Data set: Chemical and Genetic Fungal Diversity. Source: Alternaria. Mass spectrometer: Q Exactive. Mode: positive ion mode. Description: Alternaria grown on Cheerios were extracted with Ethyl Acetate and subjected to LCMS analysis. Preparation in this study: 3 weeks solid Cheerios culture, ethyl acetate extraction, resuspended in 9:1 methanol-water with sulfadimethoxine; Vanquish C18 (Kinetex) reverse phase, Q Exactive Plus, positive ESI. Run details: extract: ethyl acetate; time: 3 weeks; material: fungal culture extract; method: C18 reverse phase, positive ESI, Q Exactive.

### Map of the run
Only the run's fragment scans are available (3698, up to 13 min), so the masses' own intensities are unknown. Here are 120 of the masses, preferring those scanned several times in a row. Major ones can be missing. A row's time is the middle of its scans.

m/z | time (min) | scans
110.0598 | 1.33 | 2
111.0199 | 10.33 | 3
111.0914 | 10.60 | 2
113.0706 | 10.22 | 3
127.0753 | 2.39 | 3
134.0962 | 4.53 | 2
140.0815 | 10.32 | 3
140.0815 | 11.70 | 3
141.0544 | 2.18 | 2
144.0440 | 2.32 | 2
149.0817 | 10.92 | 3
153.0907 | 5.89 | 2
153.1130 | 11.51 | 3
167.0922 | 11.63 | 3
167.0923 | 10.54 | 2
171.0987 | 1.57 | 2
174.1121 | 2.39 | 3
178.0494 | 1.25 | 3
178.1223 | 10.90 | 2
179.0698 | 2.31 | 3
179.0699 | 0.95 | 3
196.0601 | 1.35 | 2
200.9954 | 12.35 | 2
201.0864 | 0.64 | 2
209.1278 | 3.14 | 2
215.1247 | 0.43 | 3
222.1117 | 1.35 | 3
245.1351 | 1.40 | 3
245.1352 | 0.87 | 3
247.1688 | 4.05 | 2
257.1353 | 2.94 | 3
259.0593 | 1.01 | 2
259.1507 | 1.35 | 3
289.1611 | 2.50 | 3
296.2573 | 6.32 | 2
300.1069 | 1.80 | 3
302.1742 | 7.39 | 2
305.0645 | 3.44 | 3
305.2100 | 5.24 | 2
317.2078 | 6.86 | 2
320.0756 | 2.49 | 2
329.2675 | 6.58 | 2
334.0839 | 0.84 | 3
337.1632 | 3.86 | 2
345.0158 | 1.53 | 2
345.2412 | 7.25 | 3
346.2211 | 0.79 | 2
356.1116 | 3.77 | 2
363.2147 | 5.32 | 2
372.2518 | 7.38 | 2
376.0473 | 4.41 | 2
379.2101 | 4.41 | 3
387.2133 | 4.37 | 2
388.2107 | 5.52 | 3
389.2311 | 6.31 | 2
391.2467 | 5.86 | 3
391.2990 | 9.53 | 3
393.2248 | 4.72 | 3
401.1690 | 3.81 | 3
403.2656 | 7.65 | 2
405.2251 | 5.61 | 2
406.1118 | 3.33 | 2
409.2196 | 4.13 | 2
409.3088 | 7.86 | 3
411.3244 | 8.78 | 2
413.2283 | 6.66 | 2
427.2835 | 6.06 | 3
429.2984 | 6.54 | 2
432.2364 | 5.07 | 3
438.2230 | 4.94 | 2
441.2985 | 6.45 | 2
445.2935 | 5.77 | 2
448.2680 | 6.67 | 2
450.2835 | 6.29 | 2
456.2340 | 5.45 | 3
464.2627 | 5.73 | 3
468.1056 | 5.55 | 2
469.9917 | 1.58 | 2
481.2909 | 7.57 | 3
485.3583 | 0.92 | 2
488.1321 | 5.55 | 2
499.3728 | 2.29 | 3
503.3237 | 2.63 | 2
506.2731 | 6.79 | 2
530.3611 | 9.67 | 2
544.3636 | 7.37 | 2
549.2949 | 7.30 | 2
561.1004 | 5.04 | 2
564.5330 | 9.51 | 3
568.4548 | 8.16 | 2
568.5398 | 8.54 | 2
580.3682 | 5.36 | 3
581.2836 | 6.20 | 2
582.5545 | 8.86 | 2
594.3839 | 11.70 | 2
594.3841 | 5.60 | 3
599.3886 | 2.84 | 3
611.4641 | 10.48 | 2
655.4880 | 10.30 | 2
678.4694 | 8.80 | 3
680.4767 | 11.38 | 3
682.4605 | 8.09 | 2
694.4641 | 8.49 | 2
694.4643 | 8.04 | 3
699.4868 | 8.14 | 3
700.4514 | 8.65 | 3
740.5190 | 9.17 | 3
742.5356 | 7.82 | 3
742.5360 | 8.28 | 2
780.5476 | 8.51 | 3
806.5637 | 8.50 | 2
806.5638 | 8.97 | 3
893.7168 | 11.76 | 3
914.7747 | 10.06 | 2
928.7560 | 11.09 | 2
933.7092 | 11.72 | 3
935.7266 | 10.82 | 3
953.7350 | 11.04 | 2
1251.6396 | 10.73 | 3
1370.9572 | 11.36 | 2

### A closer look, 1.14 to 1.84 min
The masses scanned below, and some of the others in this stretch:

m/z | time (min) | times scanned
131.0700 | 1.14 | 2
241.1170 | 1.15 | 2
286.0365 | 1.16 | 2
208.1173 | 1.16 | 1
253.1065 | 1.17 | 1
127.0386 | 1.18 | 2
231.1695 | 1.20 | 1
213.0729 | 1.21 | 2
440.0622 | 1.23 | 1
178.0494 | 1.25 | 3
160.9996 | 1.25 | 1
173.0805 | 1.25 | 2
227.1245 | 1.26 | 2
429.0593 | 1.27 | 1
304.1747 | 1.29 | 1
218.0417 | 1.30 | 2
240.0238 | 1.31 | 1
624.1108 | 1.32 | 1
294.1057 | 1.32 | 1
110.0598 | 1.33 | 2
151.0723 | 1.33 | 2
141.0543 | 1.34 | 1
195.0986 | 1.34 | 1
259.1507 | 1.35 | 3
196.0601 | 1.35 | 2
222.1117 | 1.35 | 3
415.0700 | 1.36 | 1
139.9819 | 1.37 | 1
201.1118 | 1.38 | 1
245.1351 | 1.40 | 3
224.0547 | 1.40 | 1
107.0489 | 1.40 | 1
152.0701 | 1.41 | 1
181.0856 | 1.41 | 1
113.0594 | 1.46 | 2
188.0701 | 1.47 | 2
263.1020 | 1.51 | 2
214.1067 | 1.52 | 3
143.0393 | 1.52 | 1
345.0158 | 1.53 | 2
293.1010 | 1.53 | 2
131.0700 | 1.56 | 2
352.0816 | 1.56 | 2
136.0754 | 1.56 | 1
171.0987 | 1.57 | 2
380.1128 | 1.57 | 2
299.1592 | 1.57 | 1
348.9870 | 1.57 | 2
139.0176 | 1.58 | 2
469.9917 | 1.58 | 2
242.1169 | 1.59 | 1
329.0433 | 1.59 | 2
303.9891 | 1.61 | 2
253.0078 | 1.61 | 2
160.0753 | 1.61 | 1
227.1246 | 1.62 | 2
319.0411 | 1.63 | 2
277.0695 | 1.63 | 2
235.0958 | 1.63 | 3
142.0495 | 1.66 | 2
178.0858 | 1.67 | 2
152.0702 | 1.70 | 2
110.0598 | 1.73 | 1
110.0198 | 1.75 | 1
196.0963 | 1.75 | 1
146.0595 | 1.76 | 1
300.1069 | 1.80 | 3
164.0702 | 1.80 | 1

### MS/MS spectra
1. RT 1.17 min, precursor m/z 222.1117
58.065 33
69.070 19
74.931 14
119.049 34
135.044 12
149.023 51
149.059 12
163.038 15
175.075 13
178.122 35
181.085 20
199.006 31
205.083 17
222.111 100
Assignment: Ion formula C12H16NO3+; adduct and structure open.
Peak formulas, by exact mass:
  69.070 = C5H9+
  119.049 = C8H7O+
  135.044 = C8H7O2+ (C4H9NO lost)
  149.023 = C8H5O3+ (C4H11N lost)
  149.059 = C9H9O2+ (C3H7NO lost)
  163.038 = C9H7O3+ (C3H9N lost)
  175.075 = C11H11O2+ (CH5NO lost)
  178.122 = C11H16NO+ (CO2 lost)
  181.085 = C10H13O3+ (C2H3N lost)
  222.111 = precursor

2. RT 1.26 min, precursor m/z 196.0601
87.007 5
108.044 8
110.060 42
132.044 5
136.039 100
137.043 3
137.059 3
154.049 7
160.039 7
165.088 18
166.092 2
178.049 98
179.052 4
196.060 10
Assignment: C9H10NO4+; most likely C9H9NO4 as [M+H]+. No structure assigned.
Peak formulas, by exact mass:
  87.007 = C3H3O3+
  108.044 = C6H6NO+ (C3H4O3 lost)
  110.060 = C6H8NO+ (C3H2O3 lost)
  132.044 = C8H6NO+ (CH2O2 + H2O lost)
  136.039 = C7H6NO2+ (C2H4O2 lost)
  154.049 = C7H8NO3+ (C2H2O lost)
  160.039 = C9H6NO2+ (2 H2O lost)
  178.049 = C9H8NO3+ (H2O lost)
  196.060 = precursor

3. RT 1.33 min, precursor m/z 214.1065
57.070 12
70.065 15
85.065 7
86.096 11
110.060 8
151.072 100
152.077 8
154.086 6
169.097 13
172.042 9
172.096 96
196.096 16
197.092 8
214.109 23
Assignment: Ion formula C10H16NO4+; adduct and structure open.
Peak formulas, by exact mass:
  57.070 = C4H9+
  70.065 = C4H8N+
  85.065 = C5H9O+
  86.096 = C5H12N+
  110.060 = C6H8NO+
  154.086 = C8H12NO2+ (C2H4O2 lost)
  172.096 = C8H14NO3+ (C2H2O lost)
  196.096 = C10H14NO3+ (H2O lost)
  214.109 = precursor

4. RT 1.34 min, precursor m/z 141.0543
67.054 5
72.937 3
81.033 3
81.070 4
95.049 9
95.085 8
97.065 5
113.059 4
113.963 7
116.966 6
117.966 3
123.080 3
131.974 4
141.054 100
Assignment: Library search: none. No formula scored well. Neutral losses: CO to 113.059, CO2 to 97.065, CH2O2 to 95.049, C2H2O3 to 67.054. Low-mass fragments fit 113.059 C6H9O2+, 97.065 C6H9O+, 95.049 C6H7O+, 81.070 C6H9+, 81.033 C5H5O+, 67.054 C5H7+.

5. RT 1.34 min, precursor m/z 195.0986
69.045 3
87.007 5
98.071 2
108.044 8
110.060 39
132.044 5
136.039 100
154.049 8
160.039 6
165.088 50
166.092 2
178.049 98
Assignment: Tentative composition C9H16NaO3+. This scan alone may not settle the call. Much of the strong signal is not assigned to this ion.

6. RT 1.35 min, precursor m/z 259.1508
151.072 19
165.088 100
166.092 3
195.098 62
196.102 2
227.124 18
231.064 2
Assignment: C9H19N6O3+; most likely C9H18N6O3 as [M+H]+. No structure assigned.
Chance of each structure for C9H18N6O3 [M+H]+:
  COCNc1nc(NCOC)nc(NCOC)n1 45%
  COCNc1nc(N)nc(N(COC)COC)n1 24%
  none of these 31%
Peak formulas, by exact mass:
  165.088 = C6H9N6+
  195.098 = C7H11N6O+
  227.124 = C8H15N6O2+ (CH4O lost)

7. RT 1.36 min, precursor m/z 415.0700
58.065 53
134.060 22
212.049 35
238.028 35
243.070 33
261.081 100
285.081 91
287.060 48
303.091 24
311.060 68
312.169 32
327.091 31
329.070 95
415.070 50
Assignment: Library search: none. No formula scored well. Neutral losses: C3H2O3 to 329.070. Low-mass fragments fit 58.065 C3H8N+.

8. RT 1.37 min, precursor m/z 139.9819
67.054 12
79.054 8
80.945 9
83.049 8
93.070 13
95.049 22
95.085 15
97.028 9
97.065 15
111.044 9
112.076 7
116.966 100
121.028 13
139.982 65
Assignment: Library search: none. No formula scored well.

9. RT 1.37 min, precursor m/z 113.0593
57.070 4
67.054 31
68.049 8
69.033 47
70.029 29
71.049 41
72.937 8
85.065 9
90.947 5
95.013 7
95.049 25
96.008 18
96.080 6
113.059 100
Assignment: Ion formula C6H9O2+; adduct and structure open.
Chance of each structure for C6H10O3 [M+H-H2O]+:
  (Hydroxyethyl)methacrylate, C=C(C)C(=O)OCCO 14%
  none of these 86%
Peak formulas, by exact mass:
  57.070 = C4H9+ (C2O2 lost)
  67.054 = C5H7+ (CH2O2 lost)
  69.033 = C4H5O+ (C2H4O lost)
  71.049 = C4H7O+ (C2H2O lost)
  85.065 = C5H9O+ (CO lost)
  95.049 = C6H7O+ (H2O lost)
  113.059 = precursor

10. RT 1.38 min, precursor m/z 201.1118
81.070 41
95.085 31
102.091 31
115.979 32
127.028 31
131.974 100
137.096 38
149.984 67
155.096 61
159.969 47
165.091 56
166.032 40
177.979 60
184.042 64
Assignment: Ion formula C10H17O4+; adduct and structure open. This scan alone may not settle the call.

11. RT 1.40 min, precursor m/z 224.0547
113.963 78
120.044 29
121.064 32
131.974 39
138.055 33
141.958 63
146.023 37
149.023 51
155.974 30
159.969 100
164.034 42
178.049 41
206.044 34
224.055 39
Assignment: Ion formula C10H10NO5+; adduct and structure open.

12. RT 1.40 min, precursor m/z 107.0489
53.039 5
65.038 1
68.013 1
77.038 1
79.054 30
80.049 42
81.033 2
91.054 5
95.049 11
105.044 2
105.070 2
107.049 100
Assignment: Ion formula C7H7O+; adduct and structure open.

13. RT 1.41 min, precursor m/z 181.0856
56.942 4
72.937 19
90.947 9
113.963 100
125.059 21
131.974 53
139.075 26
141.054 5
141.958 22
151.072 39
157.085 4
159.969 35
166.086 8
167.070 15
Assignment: Ion formula C10H13O3+; adduct and structure open. Much of the strong signal is not assigned to this ion.

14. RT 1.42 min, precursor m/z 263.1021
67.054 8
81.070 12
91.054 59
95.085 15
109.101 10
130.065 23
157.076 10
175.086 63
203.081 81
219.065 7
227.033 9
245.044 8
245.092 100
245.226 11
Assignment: C13H15N2O4+; most likely C13H14N2O4 as [M+H]+. No structure assigned. Likely class: Carboxylic acids and derivatives.
Chance of each structure for C13H14N2O4 [M+H]+:
  O=C(O)CC1NC(=O)C(Cc2ccccc2)NC1=O 46%
  none of these 54%
Peak formulas, by exact mass:
  67.054 = C5H7+
  81.070 = C6H9+
  91.054 = C7H7+
  95.085 = C7H11+
  130.065 = C9H8N+
  157.076 = C10H9N2+
  175.086 = C10H11N2O+ (C3H4O3 lost)
  203.081 = C11H11N2O2+ (C2H4O2 lost)
  219.065 = C12H11O4+ (CH4N2 lost)
  245.092 = C13H13N2O3+ (H2O lost)

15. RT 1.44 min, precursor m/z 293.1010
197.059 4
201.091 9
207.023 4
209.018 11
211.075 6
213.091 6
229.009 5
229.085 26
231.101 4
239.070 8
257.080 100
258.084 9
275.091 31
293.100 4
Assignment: Formula C15H16O6, ion [M+H]+. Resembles Altenuene (COc1cc(O)c2c(c1)C1=CC(O)C(O)CC1(C)OC2=O) but not peak for peak; possibly an isomer.
Peak formulas, by exact mass:
  197.059 = C13H9O2+
  201.091 = C13H13O2+ (C2H4O4 lost)
  211.075 = C14H11O2+
  213.091 = C14H13O2+ (CH4O4 lost)
  229.085 = C14H13O3+ (CH2O2 + H2O lost)
  231.101 = C14H15O3+ (CH2O3 lost)
  239.070 = C15H11O3+ (3 H2O lost)
  257.080 = C15H13O4+ (2 H2O lost)
  275.091 = C15H15O5+ (H2O lost)
  293.100 = precursor

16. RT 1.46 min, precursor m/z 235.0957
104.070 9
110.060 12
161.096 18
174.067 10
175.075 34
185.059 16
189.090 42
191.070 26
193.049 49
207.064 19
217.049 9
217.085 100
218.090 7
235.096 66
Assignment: Ion formula C13H15O4+; adduct and structure open.
Peak formulas, by exact mass:
  161.096 = C11H13O+ (C2H2O3 lost)
  175.075 = C11H11O2+ (C2H4O2 lost)
  185.059 = C12H9O2+
  189.090 = C12H13O2+ (CH2O2 lost)
  191.070 = C11H11O3+ (C2H4O lost)
  193.049 = C10H9O4+ (C3H6 lost)
  207.064 = C11H11O4+ (C2H4 lost)
  217.085 = C13H13O3+ (H2O lost)
  235.096 = precursor

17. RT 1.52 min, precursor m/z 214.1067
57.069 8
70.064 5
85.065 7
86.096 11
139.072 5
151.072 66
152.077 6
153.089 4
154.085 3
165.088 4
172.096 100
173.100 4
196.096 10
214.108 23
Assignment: Ion formula C10H16NO4+; adduct and structure open.
Peak formulas, by exact mass:
  57.069 = C4H9+
  70.064 = C4H8N+
  85.065 = C5H9O+
  86.096 = C5H12N+
  172.096 = C8H14NO3+ (C2H2O lost)
  196.096 = C10H14NO3+ (H2O lost)
  214.108 = precursor

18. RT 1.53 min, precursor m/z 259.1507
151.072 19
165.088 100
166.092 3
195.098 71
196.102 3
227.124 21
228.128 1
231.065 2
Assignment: C9H19N6O3+; most likely C9H18N6O3 as [M+H]+. No structure assigned. Likely class: Triazines.
Chance of each structure for C9H18N6O3 [M+H]+:
  COCNc1nc(NCOC)nc(NCOC)n1 45%
  COCNc1nc(N)nc(N(COC)COC)n1 24%
  none of these 31%
Peak formulas, by exact mass:
  165.088 = C6H9N6+
  195.098 = C7H11N6O+
  227.124 = C8H15N6O2+ (CH4O lost)

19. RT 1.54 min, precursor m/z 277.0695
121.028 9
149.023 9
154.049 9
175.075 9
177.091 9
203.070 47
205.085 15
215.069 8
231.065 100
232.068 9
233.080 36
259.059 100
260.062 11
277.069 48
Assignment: C14H13O6+; most likely C14H12O6 as [M+H]+. No structure assigned.
Peak formulas, by exact mass:
  121.028 = C7H5O2+
  149.023 = C8H5O3+
  175.075 = C11H11O2+
  177.091 = C11H13O2+ (C3O4 lost)
  203.070 = C12H11O3+ (C2H2O3 lost)
  205.085 = C12H13O3+ (C2O3 lost)
  215.069 = C13H11O3+ (CH2O3 lost)
  231.065 = C13H11O4+ (CH2O2 lost)
  233.080 = C13H13O4+ (CO2 lost)
  259.059 = C14H11O5+ (H2O lost)
  277.069 = precursor

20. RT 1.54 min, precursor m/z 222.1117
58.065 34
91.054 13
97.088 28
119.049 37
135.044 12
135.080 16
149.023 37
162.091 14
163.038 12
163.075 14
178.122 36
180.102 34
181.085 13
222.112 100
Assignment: Ion formula C12H16NO3+; adduct and structure open.
Peak formulas, by exact mass:
  91.054 = C7H7+
  119.049 = C8H7O+
  135.044 = C8H7O2+ (C4H9NO lost)
  135.080 = C9H11O+ (C3H5NO2 lost)
  149.023 = C8H5O3+ (C4H11N lost)
  162.091 = C10H12NO+ (C2H4O2 lost)
  163.038 = C9H7O3+ (C3H9N lost)
  163.075 = C10H11O2+ (C2H5NO lost)
  178.122 = C11H16NO+ (CO2 lost)
  180.102 = C10H14NO2+ (C2H2O lost)
  181.085 = C10H13O3+ (C2H3N lost)
  222.112 = precursor

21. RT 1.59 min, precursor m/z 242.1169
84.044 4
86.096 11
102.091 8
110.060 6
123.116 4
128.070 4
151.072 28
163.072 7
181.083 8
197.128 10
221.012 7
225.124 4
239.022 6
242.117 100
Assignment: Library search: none. No formula scored well. Low-mass fragments fit 128.070 C6H10NO2+, 110.060 C6H8NO+, 102.091 C5H12NO+, 86.096 C5H12N+, 84.044 C4H6NO+. Commonly read as 86.096 (leucine or isoleucine immonium), though other structures fit.

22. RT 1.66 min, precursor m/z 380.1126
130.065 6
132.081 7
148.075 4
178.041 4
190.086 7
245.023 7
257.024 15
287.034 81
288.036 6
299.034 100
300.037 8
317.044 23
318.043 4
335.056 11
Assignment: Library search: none. Formula candidates: C16H23NNaO6S+, score 0.10. Neutral losses: C2H7N to 335.056. Low-mass fragments fit 132.081 C9H10N+, 130.065 C9H8N+.

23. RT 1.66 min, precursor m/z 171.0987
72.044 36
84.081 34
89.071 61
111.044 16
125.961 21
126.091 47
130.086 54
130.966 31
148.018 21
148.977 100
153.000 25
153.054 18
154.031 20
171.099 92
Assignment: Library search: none. No formula scored well. Low-mass fragments fit 130.086 C6H12NO2+, 126.091 C7H12NO+, 111.044 C6H7O2+.

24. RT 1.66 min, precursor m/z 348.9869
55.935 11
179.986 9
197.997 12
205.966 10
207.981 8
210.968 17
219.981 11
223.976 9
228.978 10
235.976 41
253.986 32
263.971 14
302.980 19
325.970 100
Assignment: Reads as inorganic or metal-containing ion.

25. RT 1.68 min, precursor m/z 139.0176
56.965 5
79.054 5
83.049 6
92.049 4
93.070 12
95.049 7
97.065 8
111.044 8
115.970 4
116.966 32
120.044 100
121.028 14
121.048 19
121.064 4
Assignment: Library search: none. No formula scored well.

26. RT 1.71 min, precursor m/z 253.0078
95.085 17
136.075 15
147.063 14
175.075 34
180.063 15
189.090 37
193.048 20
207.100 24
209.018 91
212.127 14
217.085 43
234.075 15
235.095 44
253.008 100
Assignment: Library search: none. No formula scored well. Neutral losses: CO2 to 209.018.

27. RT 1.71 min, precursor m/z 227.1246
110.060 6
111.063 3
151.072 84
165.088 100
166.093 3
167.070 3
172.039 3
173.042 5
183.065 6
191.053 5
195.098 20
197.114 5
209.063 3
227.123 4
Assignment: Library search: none. No formula scored well. Neutral losses: CH4O to 195.098.

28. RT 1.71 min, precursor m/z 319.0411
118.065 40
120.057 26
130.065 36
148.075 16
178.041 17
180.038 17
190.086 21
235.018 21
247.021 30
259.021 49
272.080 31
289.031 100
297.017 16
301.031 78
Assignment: Reads as metal adduct ion.

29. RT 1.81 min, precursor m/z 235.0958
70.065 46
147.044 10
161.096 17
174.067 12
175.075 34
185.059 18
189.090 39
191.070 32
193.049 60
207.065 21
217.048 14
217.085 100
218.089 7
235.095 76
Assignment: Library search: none. No formula scored well. Neutral losses: H2O to 217.085, C3H6 to 193.049, CH2O2 to 189.090, C2H4O2 to 175.075. Low-mass fragments fit 70.065 C4H8N+. Commonly read as 70.065 (proline immonium), though other structures fit.

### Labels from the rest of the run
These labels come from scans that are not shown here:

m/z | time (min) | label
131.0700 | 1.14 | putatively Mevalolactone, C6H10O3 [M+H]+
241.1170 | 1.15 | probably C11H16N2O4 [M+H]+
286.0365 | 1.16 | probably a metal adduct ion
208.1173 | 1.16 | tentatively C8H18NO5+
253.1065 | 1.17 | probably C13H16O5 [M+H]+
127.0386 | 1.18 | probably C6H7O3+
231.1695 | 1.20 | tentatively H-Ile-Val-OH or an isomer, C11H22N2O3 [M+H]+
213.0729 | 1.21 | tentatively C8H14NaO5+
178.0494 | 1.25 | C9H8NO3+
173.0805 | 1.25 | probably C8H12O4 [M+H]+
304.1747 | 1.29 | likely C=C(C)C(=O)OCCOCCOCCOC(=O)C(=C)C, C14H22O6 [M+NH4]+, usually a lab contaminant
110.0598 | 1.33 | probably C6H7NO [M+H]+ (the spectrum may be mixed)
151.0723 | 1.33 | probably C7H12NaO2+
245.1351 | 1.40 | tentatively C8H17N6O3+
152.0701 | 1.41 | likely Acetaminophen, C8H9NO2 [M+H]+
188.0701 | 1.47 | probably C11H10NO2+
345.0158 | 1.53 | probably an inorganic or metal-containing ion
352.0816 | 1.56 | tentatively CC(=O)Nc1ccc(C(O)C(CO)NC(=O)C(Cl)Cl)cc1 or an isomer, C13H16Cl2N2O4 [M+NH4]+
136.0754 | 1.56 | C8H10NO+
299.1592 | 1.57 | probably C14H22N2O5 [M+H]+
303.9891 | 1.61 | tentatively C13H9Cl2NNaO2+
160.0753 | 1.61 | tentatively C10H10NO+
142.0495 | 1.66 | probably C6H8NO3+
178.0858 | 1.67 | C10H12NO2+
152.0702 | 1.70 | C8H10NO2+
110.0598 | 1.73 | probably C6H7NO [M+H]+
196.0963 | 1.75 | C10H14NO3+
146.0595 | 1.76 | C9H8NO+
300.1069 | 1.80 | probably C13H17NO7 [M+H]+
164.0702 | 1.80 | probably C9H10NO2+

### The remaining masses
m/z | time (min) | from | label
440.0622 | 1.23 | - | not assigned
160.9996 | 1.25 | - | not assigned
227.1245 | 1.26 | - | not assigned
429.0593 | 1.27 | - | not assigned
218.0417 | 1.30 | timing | probably [M+Na]+ of the molecule that gives 196.0601 (C9H9NO4)
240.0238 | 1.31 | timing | probably [M+2Na-H]+ of the molecule that gives 196.0601 (C9H9NO4)
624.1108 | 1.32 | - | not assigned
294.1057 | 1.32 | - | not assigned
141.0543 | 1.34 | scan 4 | not assigned
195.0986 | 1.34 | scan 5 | tentatively C9H16NaO3+ (the spectrum may be mixed)
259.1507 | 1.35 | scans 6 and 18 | probably C9H18N6O3 [M+H]+
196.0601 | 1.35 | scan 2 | probably C9H9NO4 [M+H]+
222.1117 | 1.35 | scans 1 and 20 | C12H16NO3+
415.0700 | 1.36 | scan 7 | not assigned
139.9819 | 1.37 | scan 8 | not assigned
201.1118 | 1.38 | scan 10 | probably C10H17O4+
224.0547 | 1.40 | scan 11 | probably C10H10NO5+
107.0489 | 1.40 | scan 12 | probably C7H7O+
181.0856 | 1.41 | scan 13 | probably C10H13O3+ (the spectrum may be mixed)
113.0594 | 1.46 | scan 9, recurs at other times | C6H9O2+ (perhaps background, or a peak's tail)
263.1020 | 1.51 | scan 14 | probably C13H14N2O4 [M+H]+
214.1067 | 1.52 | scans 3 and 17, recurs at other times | C10H16NO4+ (perhaps background, or a peak's tail)
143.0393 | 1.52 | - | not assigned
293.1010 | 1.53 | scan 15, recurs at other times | tentatively Altenuene or an isomer, C15H16O6 [M+H]+ (perhaps background, or a peak's tail)
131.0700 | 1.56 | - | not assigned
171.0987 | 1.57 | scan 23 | not assigned
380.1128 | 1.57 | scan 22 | not assigned
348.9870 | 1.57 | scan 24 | probably an inorganic or metal-containing ion
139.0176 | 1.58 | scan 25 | not assigned
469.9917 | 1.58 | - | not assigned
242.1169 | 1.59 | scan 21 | not assigned
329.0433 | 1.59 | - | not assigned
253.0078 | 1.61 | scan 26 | not assigned
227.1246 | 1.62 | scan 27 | not assigned
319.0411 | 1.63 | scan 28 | probably a metal adduct ion
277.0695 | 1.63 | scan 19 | probably C14H12O6 [M+H]+
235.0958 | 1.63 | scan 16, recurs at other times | C13H15O4+ (perhaps background, or a peak's tail)
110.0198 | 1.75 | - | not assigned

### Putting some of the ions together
- At 1.35 min, 3 masses probably come from one molecule, C9H9NO4: 196.0601 [M+H]+, 218.0417 [M+Na]+ and 240.0238 [M+2Na-H]+.